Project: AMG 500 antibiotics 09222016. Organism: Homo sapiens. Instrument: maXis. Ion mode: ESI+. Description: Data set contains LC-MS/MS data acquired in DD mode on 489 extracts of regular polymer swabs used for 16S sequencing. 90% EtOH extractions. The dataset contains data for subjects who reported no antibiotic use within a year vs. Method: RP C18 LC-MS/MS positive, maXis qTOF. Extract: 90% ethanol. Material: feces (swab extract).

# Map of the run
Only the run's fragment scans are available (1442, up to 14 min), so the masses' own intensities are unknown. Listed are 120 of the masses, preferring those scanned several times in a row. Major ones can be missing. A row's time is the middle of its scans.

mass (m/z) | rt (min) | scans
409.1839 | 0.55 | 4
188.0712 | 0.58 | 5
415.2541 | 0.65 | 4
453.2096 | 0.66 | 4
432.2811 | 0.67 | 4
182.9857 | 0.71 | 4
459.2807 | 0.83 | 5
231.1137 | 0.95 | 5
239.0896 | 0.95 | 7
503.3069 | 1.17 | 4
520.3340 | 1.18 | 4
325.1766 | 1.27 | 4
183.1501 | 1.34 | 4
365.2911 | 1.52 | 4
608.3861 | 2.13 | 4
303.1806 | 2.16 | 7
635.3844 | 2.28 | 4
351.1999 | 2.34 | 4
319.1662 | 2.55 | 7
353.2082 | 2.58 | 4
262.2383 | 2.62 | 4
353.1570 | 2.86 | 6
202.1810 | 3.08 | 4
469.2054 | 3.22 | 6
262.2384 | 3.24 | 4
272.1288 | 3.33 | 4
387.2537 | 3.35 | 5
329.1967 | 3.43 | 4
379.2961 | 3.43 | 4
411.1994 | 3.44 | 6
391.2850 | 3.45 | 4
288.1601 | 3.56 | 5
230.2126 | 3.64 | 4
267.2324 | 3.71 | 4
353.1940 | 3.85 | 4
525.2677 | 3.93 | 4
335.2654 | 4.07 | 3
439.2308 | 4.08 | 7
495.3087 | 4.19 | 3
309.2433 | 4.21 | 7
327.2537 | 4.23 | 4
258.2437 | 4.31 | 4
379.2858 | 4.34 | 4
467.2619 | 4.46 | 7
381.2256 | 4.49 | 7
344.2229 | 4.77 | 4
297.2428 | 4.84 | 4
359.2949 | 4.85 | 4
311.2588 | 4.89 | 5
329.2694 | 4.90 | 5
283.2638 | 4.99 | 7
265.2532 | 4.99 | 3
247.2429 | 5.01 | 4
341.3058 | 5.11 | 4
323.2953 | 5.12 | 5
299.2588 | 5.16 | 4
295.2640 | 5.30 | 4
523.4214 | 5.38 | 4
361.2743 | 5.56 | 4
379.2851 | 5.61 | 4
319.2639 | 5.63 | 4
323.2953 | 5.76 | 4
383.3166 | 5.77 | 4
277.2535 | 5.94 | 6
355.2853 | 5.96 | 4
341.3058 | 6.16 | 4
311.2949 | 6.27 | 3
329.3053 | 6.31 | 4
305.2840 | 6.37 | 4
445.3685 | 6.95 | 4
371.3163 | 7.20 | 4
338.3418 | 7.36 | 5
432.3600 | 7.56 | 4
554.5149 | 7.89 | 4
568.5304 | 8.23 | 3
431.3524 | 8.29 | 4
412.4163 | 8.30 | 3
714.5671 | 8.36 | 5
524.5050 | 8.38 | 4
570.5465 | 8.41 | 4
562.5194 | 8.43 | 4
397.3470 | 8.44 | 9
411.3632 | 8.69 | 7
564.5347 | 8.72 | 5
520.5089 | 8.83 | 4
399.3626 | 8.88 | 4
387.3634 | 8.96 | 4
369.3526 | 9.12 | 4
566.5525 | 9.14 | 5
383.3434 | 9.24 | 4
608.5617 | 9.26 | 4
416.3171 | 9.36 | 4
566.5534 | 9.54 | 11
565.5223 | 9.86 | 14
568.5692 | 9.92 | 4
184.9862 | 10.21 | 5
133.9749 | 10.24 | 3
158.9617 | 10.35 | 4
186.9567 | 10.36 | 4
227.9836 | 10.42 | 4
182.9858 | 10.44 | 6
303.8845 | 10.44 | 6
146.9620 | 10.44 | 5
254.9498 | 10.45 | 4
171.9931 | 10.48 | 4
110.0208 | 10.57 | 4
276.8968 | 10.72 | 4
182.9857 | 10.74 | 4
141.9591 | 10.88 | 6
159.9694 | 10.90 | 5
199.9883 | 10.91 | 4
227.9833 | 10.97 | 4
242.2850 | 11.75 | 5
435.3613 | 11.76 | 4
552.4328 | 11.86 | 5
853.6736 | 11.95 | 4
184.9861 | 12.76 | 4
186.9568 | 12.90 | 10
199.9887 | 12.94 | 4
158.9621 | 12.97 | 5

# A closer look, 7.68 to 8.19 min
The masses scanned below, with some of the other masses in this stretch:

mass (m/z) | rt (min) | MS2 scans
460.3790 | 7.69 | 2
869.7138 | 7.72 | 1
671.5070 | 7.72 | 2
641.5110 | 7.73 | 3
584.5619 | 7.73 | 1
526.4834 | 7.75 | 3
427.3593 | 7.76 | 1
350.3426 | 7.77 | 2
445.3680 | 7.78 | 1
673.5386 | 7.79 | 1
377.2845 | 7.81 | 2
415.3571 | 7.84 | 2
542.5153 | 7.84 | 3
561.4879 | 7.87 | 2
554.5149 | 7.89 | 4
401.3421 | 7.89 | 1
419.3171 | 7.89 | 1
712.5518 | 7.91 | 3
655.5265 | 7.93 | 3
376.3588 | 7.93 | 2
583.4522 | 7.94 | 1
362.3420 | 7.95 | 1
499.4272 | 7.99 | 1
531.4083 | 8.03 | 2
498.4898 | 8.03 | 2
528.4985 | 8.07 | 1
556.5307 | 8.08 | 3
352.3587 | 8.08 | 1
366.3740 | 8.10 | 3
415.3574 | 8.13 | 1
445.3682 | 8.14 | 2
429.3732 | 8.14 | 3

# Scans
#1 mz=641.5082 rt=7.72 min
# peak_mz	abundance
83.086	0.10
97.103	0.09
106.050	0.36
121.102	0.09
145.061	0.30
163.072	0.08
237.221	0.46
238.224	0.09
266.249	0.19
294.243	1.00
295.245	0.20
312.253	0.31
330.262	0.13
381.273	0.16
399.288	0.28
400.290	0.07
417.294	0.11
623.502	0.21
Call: Ion C36H69N2O7+, likely [M+H]+ of C36H68N2O7; structure open.
Possible structures for C36H68N2O7 [M+H]+ (probability): Topostin D (D640), CCCCCCCCCCCCCC(CC(=O)NCC(=O)NC(CO)C(=O)O)OC(=O)CCCCCCCCCCCC(C)C (14%); CC(C)CCCCCCCCCCCC(=O)OC(CCCCCCCCCCC(C)C)CC(=O)NCC(=O)NC(CO)C(=O)O (14%); NAGlySer 15:0/16:0, CCCCCCCCCCCCCCC(=O)OC(CCCCCCCC)CCCCCCC(=O)NCC(=O)NC(CO)C(=O)O (4%); something else (68%)
Assigned peaks: m/z 83.086 C6H11+; m/z 106.050 C3H8NO3+; m/z 121.102 C9H13+; m/z 145.061 C5H9N2O3+; m/z 163.072 C5H11N2O4+; m/z 237.221 C16H29O+; m/z 266.249 C17H32NO+; m/z 294.243 C18H32NO2+; m/z 312.253 C18H34NO3+; m/z 399.288 C21H39N2O5+; m/z 623.502 C36H67N2O6+

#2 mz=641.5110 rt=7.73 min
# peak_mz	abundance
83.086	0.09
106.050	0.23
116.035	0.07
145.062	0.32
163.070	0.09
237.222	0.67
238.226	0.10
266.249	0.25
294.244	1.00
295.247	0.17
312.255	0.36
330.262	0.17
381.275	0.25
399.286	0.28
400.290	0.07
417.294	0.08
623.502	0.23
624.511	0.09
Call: Ion C36H69N2O7+, likely [M+H]+ of C36H68N2O7; structure open. Likely class: Carboxylic acids and derivatives.
Possible structures for C36H68N2O7 [M+H]+ (probability): Topostin D (D640), CCCCCCCCCCCCCC(CC(=O)NCC(=O)NC(CO)C(=O)O)OC(=O)CCCCCCCCCCCC(C)C (14%); CC(C)CCCCCCCCCCCC(=O)OC(CCCCCCCCCCC(C)C)CC(=O)NCC(=O)NC(CO)C(=O)O (14%); NAGlySer 15:0/16:0, CCCCCCCCCCCCCCC(=O)OC(CCCCCCCC)CCCCCCC(=O)NCC(=O)NC(CO)C(=O)O (4%); something else (68%)
Assigned peaks: m/z 83.086 C6H11+; m/z 106.050 C3H8NO3+; m/z 116.035 C4H6NO3+; m/z 145.062 C5H9N2O3+; m/z 237.222 C16H29O+; m/z 266.249 C17H32NO+; m/z 294.244 C18H32NO2+; m/z 312.255 C18H34NO3+; m/z 381.275 C21H37N2O4+; m/z 399.286 C21H39N2O5+; m/z 623.502 C36H67N2O6+

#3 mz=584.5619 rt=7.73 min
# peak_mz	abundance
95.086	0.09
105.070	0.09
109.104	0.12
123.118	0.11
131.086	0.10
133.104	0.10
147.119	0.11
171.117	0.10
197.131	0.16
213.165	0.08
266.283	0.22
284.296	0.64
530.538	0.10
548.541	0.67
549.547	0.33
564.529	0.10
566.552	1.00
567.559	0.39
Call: A weak lead: Cer 36:0;O3, C36H73NO4, [M+H]+.
Assigned peaks: m/z 95.086 C7H11+; m/z 105.070 C8H9+; m/z 131.086 C10H11+; m/z 171.117 C13H15+; m/z 213.165 C16H21+; m/z 266.283 C18H36N+; m/z 284.296 C18H38NO+; m/z 548.541 C36H70NO2+; m/z 566.552 C36H72NO3+

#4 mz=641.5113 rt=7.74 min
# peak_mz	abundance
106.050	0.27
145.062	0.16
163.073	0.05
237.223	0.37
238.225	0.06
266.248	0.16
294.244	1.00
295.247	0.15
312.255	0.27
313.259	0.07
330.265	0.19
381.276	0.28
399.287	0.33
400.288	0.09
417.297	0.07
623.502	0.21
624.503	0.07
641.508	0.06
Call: Ion C36H69N2O7+, likely [M+H]+ of C36H68N2O7; structure open. Likely class: Carboxylic acids and derivatives.
Possible structures for C36H68N2O7 [M+H]+ (probability): Topostin D (D640), CCCCCCCCCCCCCC(CC(=O)NCC(=O)NC(CO)C(=O)O)OC(=O)CCCCCCCCCCCC(C)C (14%); CC(C)CCCCCCCCCCCC(=O)OC(CCCCCCCCCCC(C)C)CC(=O)NCC(=O)NC(CO)C(=O)O (14%); NAGlySer 15:0/16:0, CCCCCCCCCCCCCCC(=O)OC(CCCCCCCC)CCCCCCC(=O)NCC(=O)NC(CO)C(=O)O (4%); something else (68%)
Assigned peaks: m/z 106.050 C3H8NO3+; m/z 145.062 C5H9N2O3+; m/z 163.073 C5H11N2O4+; m/z 237.223 C16H29O+; m/z 266.248 C17H32NO+; m/z 294.244 C18H32NO2+; m/z 312.255 C18H34NO3+; m/z 330.265 C18H36NO4+; m/z 381.276 C21H37N2O4+; m/z 399.287 C21H39N2O5+; m/z 417.297 C21H41N2O6+; m/z 623.502 C36H67N2O6+; m/z 641.508 C36H69N2O7+ (precursor)

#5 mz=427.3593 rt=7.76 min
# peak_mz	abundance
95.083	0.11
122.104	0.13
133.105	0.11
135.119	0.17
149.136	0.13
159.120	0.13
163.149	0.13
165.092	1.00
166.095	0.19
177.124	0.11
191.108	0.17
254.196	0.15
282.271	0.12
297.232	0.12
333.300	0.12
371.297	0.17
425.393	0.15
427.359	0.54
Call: Best ion formula, uncertain: C29H47O2+. This scan alone may not settle the call.

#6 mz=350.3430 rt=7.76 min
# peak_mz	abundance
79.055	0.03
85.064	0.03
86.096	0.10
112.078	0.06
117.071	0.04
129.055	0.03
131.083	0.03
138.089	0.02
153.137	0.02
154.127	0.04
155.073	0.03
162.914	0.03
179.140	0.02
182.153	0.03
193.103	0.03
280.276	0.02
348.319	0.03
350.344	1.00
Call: Best ion formula, uncertain: C23H44NO+.

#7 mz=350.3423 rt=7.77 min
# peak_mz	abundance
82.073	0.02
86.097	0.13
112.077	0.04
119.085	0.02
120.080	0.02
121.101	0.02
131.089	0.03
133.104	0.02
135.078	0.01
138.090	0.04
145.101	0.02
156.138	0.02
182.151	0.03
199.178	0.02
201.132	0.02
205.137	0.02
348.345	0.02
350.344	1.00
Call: Best ion formula, uncertain: C23H44NO+.

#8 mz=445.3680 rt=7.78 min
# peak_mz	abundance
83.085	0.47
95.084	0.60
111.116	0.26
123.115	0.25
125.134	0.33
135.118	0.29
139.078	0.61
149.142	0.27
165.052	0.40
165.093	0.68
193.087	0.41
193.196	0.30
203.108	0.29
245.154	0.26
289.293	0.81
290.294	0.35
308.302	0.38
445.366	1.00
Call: Best ion formula, uncertain: C29H49O3+. Much of the strong signal is not assigned to this ion.

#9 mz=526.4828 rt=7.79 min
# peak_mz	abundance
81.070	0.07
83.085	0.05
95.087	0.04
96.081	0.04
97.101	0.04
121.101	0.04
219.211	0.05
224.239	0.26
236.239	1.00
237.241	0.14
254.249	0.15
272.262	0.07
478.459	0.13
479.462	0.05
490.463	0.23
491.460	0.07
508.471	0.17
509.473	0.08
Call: Composition C32H64NO4+; not identified further.
Assigned peaks: m/z 81.070 C6H9+; m/z 83.085 C6H11+; m/z 97.101 C7H13+; m/z 219.211 C16H27+; m/z 224.239 C15H30N+; m/z 236.239 C16H30N+; m/z 254.249 C16H32NO+; m/z 490.463 C32H60NO2+; m/z 508.471 C32H62NO3+

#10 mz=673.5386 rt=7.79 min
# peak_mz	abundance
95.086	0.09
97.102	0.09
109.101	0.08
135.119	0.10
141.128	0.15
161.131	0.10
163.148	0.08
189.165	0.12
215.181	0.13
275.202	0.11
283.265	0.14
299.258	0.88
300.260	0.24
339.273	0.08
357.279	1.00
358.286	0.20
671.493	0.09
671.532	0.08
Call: Tentatively CCCCCCCCC=CCCCCCCCC(=O)OC1CCC2(C)C(C1)CC(O)C1C2CC(O)C2(C)C(C(C)CCC(=O)O)CCC12 or a related isomer (C42H72O6, [M+H]+).
Assigned peaks: m/z 95.086 C7H11+; m/z 97.102 C7H13+; m/z 109.101 C8H13+; m/z 141.128 C9H17O+; m/z 163.148 C12H19+; m/z 189.165 C14H21+; m/z 215.181 C16H23+; m/z 275.202 C18H27O2+; m/z 283.265 C18H35O2+; m/z 299.258 C18H35O3+; m/z 357.279 C24H37O2+; m/z 358.286 C24H38O2+•

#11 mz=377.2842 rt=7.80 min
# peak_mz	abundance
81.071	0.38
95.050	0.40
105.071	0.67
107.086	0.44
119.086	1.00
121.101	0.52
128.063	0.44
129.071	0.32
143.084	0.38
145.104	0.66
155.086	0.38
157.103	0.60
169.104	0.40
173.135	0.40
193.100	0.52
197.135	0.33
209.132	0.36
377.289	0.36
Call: Composition C27H37O+; not identified further.
Assigned peaks: m/z 95.050 C6H7O+; m/z 105.071 C8H9+; m/z 107.086 C8H11+; m/z 119.086 C9H11+; m/z 121.101 C9H13+; m/z 128.063 C10H8+•; m/z 129.071 C10H9+; m/z 155.086 C12H11+; m/z 157.103 C12H13+; m/z 209.132 C16H17+; m/z 377.289 C27H37O+ (precursor)

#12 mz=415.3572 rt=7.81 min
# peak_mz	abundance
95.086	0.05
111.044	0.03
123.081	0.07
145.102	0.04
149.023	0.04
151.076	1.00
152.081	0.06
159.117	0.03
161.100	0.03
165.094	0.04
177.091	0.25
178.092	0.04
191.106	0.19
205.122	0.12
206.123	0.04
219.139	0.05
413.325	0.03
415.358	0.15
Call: Best ion formula, uncertain: C28H47O2+. Likely class: Prenol lipids.
Possible structures for C28H46O2 [M+H]+ (probability): CC(C)=CCCC(C)CCCC(C)CCCC1(C)CCc2cc(O)c(C)c(C)c2O1 (28%); CC(C)=CCCC(C)CCCC(C)CCCC1(C)CCc2c(C)c(O)cc(C)c2O1 (13%); something else (59%)
Assigned peaks: m/z 95.086 C7H11+; m/z 123.081 C8H11O+; m/z 151.076 C9H11O2+; m/z 177.091 C11H13O2+; m/z 191.106 C12H15O2+; m/z 205.122 C13H17O2+; m/z 219.139 C14H19O2+; m/z 415.358 C28H47O2+ (precursor)

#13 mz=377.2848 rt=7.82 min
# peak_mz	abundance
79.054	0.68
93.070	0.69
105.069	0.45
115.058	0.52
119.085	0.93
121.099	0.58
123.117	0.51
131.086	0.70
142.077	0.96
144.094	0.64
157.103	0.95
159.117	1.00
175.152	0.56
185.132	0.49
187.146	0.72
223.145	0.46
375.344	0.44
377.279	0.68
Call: Best ion formula, uncertain: C27H37O+.

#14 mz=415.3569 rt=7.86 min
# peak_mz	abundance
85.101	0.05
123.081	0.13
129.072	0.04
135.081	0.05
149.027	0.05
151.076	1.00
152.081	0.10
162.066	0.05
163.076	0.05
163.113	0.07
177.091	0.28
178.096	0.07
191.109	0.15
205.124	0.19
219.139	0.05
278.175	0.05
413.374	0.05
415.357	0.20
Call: Composition C28H47O2+; not identified further.
Possible structures for C28H46O2 [M+H]+ (probability): CC(C)=CCCC(C)CCCC(C)CCCC1(C)CCc2cc(O)c(C)c(C)c2O1 (14%); CC(C)=CCCC(C)CCCC(C)CCCC1(C)CCc2c(C)c(O)cc(C)c2O1 (7%); something else (79%)
Assigned peaks: m/z 85.101 C6H13+; m/z 123.081 C8H11O+; m/z 135.081 C9H11O+; m/z 151.076 C9H11O2+; m/z 163.076 C10H11O2+; m/z 163.113 C11H15O+; m/z 177.091 C11H13O2+; m/z 205.124 C13H17O2+; m/z 219.139 C14H19O2+; m/z 415.357 C28H47O2+ (precursor)

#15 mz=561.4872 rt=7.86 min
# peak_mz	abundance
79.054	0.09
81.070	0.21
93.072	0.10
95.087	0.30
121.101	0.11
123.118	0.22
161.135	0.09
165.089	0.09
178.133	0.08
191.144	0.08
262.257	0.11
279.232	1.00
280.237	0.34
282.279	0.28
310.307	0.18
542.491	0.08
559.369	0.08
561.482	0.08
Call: Best ion formula, uncertain: C36H65O4+.

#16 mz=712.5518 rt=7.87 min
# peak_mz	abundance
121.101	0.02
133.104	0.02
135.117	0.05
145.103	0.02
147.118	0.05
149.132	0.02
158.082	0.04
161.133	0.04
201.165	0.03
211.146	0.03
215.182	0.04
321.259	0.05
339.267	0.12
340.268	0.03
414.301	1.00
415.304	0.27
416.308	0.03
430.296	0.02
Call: Tentatively CCCCCC=CCC=CCCCCCCCC(=O)OC1CCC2(C)C(CCC3C2CC(O)C2(C)C(C(C)CCC(=O)NCC(=O)O)CCC32)C1 or a related isomer (C44H73NO6, [M+H]+).
Possible structures for C44H73NO6 [M+H]+ (probability): CCCCCC=CCC=CCCCCCCCC(=O)OC1CCC2(C)C(CCC3C2CC(O)C2(C)C(C(C)CCC(=O)NCC(=O)O)CCC32)C1 (36%); CCCCCC=CCC=CCCCCCCCC(=O)OC1CCC2(C)C(C1)CC(O)C1C2CCC2(C)C(C(C)CCC(=O)NCC(=O)O)CCC12 (in silico) (6%); something else (58%)
Assigned peaks: m/z 135.117 C10H15+; m/z 158.082 C7H12NO3+; m/z 321.259 C24H33+; m/z 339.267 C24H35O+; m/z 414.301 C26H40NO3+

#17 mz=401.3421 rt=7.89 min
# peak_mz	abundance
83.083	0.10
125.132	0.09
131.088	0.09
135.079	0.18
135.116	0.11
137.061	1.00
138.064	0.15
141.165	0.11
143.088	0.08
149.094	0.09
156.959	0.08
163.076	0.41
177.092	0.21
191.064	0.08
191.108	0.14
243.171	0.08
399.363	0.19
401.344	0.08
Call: Ion C27H45O2+, likely [M+H]+ of C27H44O2; structure open.
Possible structures for C27H44O2 [M+H]+ (probability): CC(C)=CCCC(C)CCCC(C)CCCC1(C)CCc2cc(O)cc(C)c2O1 (21%); CC(=CCCC(C)CCCC1(C)CCc2cc(O)cc(C)c2O1)CCCC(C)C (15%); CC(=CCCC1(C)CCc2cc(O)cc(C)c2O1)CCCC(C)CCCC(C)C (15%); Cc1cc(O)cc2c1OC(C)(C=CCC(C)CCCC(C)CCCC(C)C)CC2 (3%); something else (46%)
Assigned peaks: m/z 125.132 C9H17+; m/z 135.116 C10H15+; m/z 137.061 C8H9O2+; m/z 141.165 C10H21+; m/z 163.076 C10H11O2+; m/z 177.092 C11H13O2+; m/z 191.108 C12H15O2+; m/z 401.344 C27H45O2+ (precursor)

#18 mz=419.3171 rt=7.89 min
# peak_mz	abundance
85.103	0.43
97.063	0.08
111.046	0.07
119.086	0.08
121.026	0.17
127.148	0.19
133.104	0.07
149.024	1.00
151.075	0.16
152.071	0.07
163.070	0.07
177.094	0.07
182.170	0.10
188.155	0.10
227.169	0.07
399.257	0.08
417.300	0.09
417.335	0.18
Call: Ion C26H43O4+, likely [M+H]+ of C26H42O4; structure open.
Possible structures for C26H42O4 [M+H]+ (probability): Diisononyl phthalate, CC(C)CCCCCCOC(=O)c1ccccc1C(=O)OCCCCCCC(C)C (22%); Octyl decyl phthalate, CCCCCCCCCCOC(=O)c1ccccc1C(=O)OCCCCCCCC (4%); something else (74%)
Assigned peaks: m/z 119.086 C9H11+; m/z 127.148 C9H19+; m/z 149.024 C8H5O3+; m/z 151.075 C9H11O2+

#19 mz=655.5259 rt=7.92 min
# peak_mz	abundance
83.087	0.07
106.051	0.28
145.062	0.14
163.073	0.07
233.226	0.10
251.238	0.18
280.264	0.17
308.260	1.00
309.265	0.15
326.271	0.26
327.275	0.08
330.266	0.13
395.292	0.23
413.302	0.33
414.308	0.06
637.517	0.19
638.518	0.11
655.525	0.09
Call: Ion C37H71N2O7+, likely [M+H]+ of C37H70N2O7; structure open.
Possible structures for C37H70N2O7 [M+H]+ (probability): CC(C)CCCCCCCCCCCC(=O)OC(CCCCCCCCCCCC(C)C)CC(=O)NCC(=O)NC(CO)C(=O)O (45%); NAGlySer 15:0/17:0, CCCCCCCCCCCCCCC(=O)OC(CCCCCCCC)CCCCCCCC(=O)NCC(=O)NC(CO)C(=O)O (7%); something else (48%)
Assigned peaks: m/z 83.087 C6H11+; m/z 106.051 C3H8NO3+; m/z 145.062 C5H9N2O3+; m/z 233.226 C17H29+; m/z 251.238 C17H31O+; m/z 280.264 C18H34NO+; m/z 308.260 C19H34NO2+; m/z 326.271 C19H36NO3+; m/z 330.266 C18H36NO4+; m/z 395.292 C22H39N2O4+; m/z 413.302 C22H41N2O5+; m/z 637.517 C37H69N2O6+; m/z 655.525 C37H71N2O7+ (precursor)

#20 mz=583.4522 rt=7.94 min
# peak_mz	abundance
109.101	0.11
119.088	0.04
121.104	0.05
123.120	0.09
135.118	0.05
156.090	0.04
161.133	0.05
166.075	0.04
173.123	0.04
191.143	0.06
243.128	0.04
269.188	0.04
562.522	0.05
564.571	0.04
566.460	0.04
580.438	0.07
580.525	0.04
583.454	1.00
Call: Low-mass fragments fit 161.133 C12H17+, 135.118 C10H15+, 109.101 C8H13+.

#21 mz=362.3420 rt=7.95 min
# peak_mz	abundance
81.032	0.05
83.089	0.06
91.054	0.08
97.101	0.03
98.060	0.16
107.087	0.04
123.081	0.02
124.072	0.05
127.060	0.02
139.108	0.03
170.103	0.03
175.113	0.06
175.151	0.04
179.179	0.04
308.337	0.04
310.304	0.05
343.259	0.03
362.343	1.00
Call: Composition C24H44NO+; not identified further.

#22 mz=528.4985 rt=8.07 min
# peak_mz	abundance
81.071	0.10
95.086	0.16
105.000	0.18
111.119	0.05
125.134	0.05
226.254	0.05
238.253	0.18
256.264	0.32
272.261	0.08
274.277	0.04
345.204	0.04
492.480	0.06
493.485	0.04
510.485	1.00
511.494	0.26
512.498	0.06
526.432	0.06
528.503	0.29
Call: Composition C32H66NO4+; not identified further. This scan alone may not settle the call.

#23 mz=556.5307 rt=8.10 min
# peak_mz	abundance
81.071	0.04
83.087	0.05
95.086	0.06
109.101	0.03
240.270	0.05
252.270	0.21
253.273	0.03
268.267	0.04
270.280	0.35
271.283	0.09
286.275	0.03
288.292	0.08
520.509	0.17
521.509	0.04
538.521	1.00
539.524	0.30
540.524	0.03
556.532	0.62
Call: Ion C34H70NO4+, likely [M+H]+ of C34H69NO4; structure open.
Assigned peaks: m/z 81.071 C6H9+; m/z 83.087 C6H11+; m/z 95.086 C7H11+; m/z 240.270 C16H34N+; m/z 252.270 C17H34N+; m/z 270.280 C17H36NO+; m/z 288.292 C17H38NO2+; m/z 520.509 C34H66NO2+; m/z 538.521 C34H68NO3+; m/z 556.532 C34H70NO4+ (precursor)

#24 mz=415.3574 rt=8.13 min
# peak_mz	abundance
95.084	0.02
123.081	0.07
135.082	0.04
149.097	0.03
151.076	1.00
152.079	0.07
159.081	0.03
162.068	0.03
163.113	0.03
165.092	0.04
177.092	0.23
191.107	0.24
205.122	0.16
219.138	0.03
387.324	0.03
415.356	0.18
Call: Best ion formula, uncertain: C28H47O2+.
Assigned peaks: m/z 123.081 C8H11O+; m/z 151.076 C9H11O2+; m/z 165.092 C10H13O2+; m/z 177.092 C11H13O2+; m/z 191.107 C12H15O2+; m/z 205.122 C13H17O2+; m/z 415.356 C28H47O2+ (precursor)

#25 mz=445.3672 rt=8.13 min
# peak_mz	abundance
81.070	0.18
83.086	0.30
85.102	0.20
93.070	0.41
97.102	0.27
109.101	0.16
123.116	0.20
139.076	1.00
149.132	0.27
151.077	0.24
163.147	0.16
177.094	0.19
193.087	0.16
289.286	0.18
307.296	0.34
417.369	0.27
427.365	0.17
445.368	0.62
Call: Composition C29H49O3+; not identified further.
Possible structures for C29H48O3 [M+H]+ (probability): Cc1c(C)c2c(c(C=O)c1O)CCC(C)(CCCC(C)CCCC(C)CCCC(C)C)O2 (8%); CC(=CCC1=C(C)C(=O)C2(C)OC2(C)C1=O)CCCC(C)CCCC(C)CCCC(C)C (4%); something else (88%)
Assigned peaks: m/z 81.070 C6H9+; m/z 83.086 C6H11+; m/z 85.102 C6H13+; m/z 93.070 C7H9+; m/z 97.102 C7H13+; m/z 109.101 C8H13+; m/z 139.076 C8H11O2+; m/z 149.132 C11H17+; m/z 193.087 C11H13O3+; m/z 445.368 C29H49O3+ (precursor)

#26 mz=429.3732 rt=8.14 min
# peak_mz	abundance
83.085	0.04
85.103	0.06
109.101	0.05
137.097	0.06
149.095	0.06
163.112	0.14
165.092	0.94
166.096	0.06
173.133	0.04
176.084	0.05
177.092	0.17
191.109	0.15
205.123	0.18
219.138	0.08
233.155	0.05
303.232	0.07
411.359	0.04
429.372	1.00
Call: Composition C29H49O2+; not identified further.
Possible structures for C29H48O2 [M+H]+ (probability): Cc1c(C)c2c(c(C)c1O)CCC(C)(C=CCC(C)CCCC(C)CCCC(C)C)O2 (26%); something else (74%)
Assigned peaks: m/z 83.085 C6H11+; m/z 109.101 C8H13+; m/z 137.097 C9H13O+; m/z 163.112 C11H15O+; m/z 165.092 C10H13O2+; m/z 173.133 C13H17+; m/z 177.092 C11H13O2+; m/z 205.123 C13H17O2+; m/z 219.138 C14H19O2+; m/z 233.155 C15H21O2+; m/z 303.232 C20H31O2+; m/z 429.372 C29H49O2+ (precursor)

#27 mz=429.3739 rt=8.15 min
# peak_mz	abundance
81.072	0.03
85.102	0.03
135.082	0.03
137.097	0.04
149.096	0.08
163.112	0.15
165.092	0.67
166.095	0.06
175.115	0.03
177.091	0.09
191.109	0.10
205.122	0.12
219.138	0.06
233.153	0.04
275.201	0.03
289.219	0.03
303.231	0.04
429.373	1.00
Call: Composition C29H49O2+; not identified further.
Assigned peaks: m/z 85.102 C6H13+; m/z 137.097 C9H13O+; m/z 149.096 C10H13O+; m/z 163.112 C11H15O+; m/z 165.092 C10H13O2+; m/z 177.091 C11H13O2+; m/z 205.122 C13H17O2+; m/z 219.138 C14H19O2+; m/z 233.153 C15H21O2+; m/z 275.201 C18H27O2+; m/z 289.219 C19H29O2+; m/z 303.231 C20H31O2+; m/z 429.373 C29H49O2+ (precursor)

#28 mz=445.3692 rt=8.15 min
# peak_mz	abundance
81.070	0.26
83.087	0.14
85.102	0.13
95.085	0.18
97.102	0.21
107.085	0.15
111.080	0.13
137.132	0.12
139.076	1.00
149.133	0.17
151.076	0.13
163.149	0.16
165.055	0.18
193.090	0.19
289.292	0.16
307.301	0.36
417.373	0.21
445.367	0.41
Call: Composition C29H49O3+; not identified further.
Assigned peaks: m/z 81.070 C6H9+; m/z 83.087 C6H11+; m/z 85.102 C6H13+; m/z 95.085 C7H11+; m/z 97.102 C7H13+; m/z 107.085 C8H11+; m/z 111.080 C7H11O+; m/z 137.132 C10H17+; m/z 139.076 C8H11O2+; m/z 149.133 C11H17+; m/z 151.076 C9H11O2+; m/z 163.149 C12H19+; m/z 165.055 C9H9O3+; m/z 307.301 C21H39O+; m/z 417.373 C28H49O2+; m/z 445.367 C29H49O3+ (precursor)

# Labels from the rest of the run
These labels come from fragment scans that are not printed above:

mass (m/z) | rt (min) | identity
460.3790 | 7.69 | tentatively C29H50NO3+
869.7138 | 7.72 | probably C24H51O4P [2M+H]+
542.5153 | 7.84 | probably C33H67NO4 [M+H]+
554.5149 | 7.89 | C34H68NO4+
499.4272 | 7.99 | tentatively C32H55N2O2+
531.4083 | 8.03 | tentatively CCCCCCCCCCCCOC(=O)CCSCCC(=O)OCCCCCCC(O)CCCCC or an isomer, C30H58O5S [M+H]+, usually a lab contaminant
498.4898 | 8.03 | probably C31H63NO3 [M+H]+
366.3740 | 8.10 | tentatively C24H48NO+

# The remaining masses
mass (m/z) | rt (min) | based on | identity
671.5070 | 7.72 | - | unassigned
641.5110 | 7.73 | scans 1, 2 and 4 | probably C36H68N2O7 [M+H]+
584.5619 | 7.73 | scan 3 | tentatively Cer 36:0;O3, C36H73NO4 [M+H]+
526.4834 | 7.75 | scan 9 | C32H64NO4+
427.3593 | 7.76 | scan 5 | tentatively C29H47O2+
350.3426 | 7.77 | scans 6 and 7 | tentatively C23H44NO+
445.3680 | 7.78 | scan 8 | tentatively C29H49O3+ (the spectrum may be mixed)
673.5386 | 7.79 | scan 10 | tentatively CCCCCCCCC=CCCCCCCCC(=O)OC1CCC2(C)C(C1)CC(O)C1C2CC(O)C2(C)C(C(C)CCC(=O)O)CCC12 or an isomer, C42H72O6 [M+H]+
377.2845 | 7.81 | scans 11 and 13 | C27H37O+
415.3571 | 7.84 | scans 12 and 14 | tentatively C28H47O2+
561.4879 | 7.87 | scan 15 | tentatively C36H65O4+
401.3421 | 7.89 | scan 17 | probably C27H44O2 [M+H]+
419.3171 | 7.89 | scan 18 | probably C26H42O4 [M+H]+
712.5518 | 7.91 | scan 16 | tentatively CCCCCC=CCC=CCCCCCCCC(=O)OC1CCC2(C)C(CCC3C2CC(O)C2(C)C(C(C)CCC(=O)NCC(=O)O)CCC32)C1 or an isomer, C44H73NO6 [M+H]+
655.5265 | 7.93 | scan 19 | probably C37H70N2O7 [M+H]+
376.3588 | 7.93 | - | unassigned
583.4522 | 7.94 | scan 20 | unassigned
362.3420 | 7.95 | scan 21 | probably C24H44NO+
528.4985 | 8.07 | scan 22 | probably C32H66NO4+
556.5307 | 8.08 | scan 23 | probably C34H69NO4 [M+H]+
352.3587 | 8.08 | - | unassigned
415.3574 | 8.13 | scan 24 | tentatively C28H47O2+
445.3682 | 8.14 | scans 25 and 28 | C29H49O3+
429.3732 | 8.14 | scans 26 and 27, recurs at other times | C29H49O2+ (perhaps background, or a peak's tail)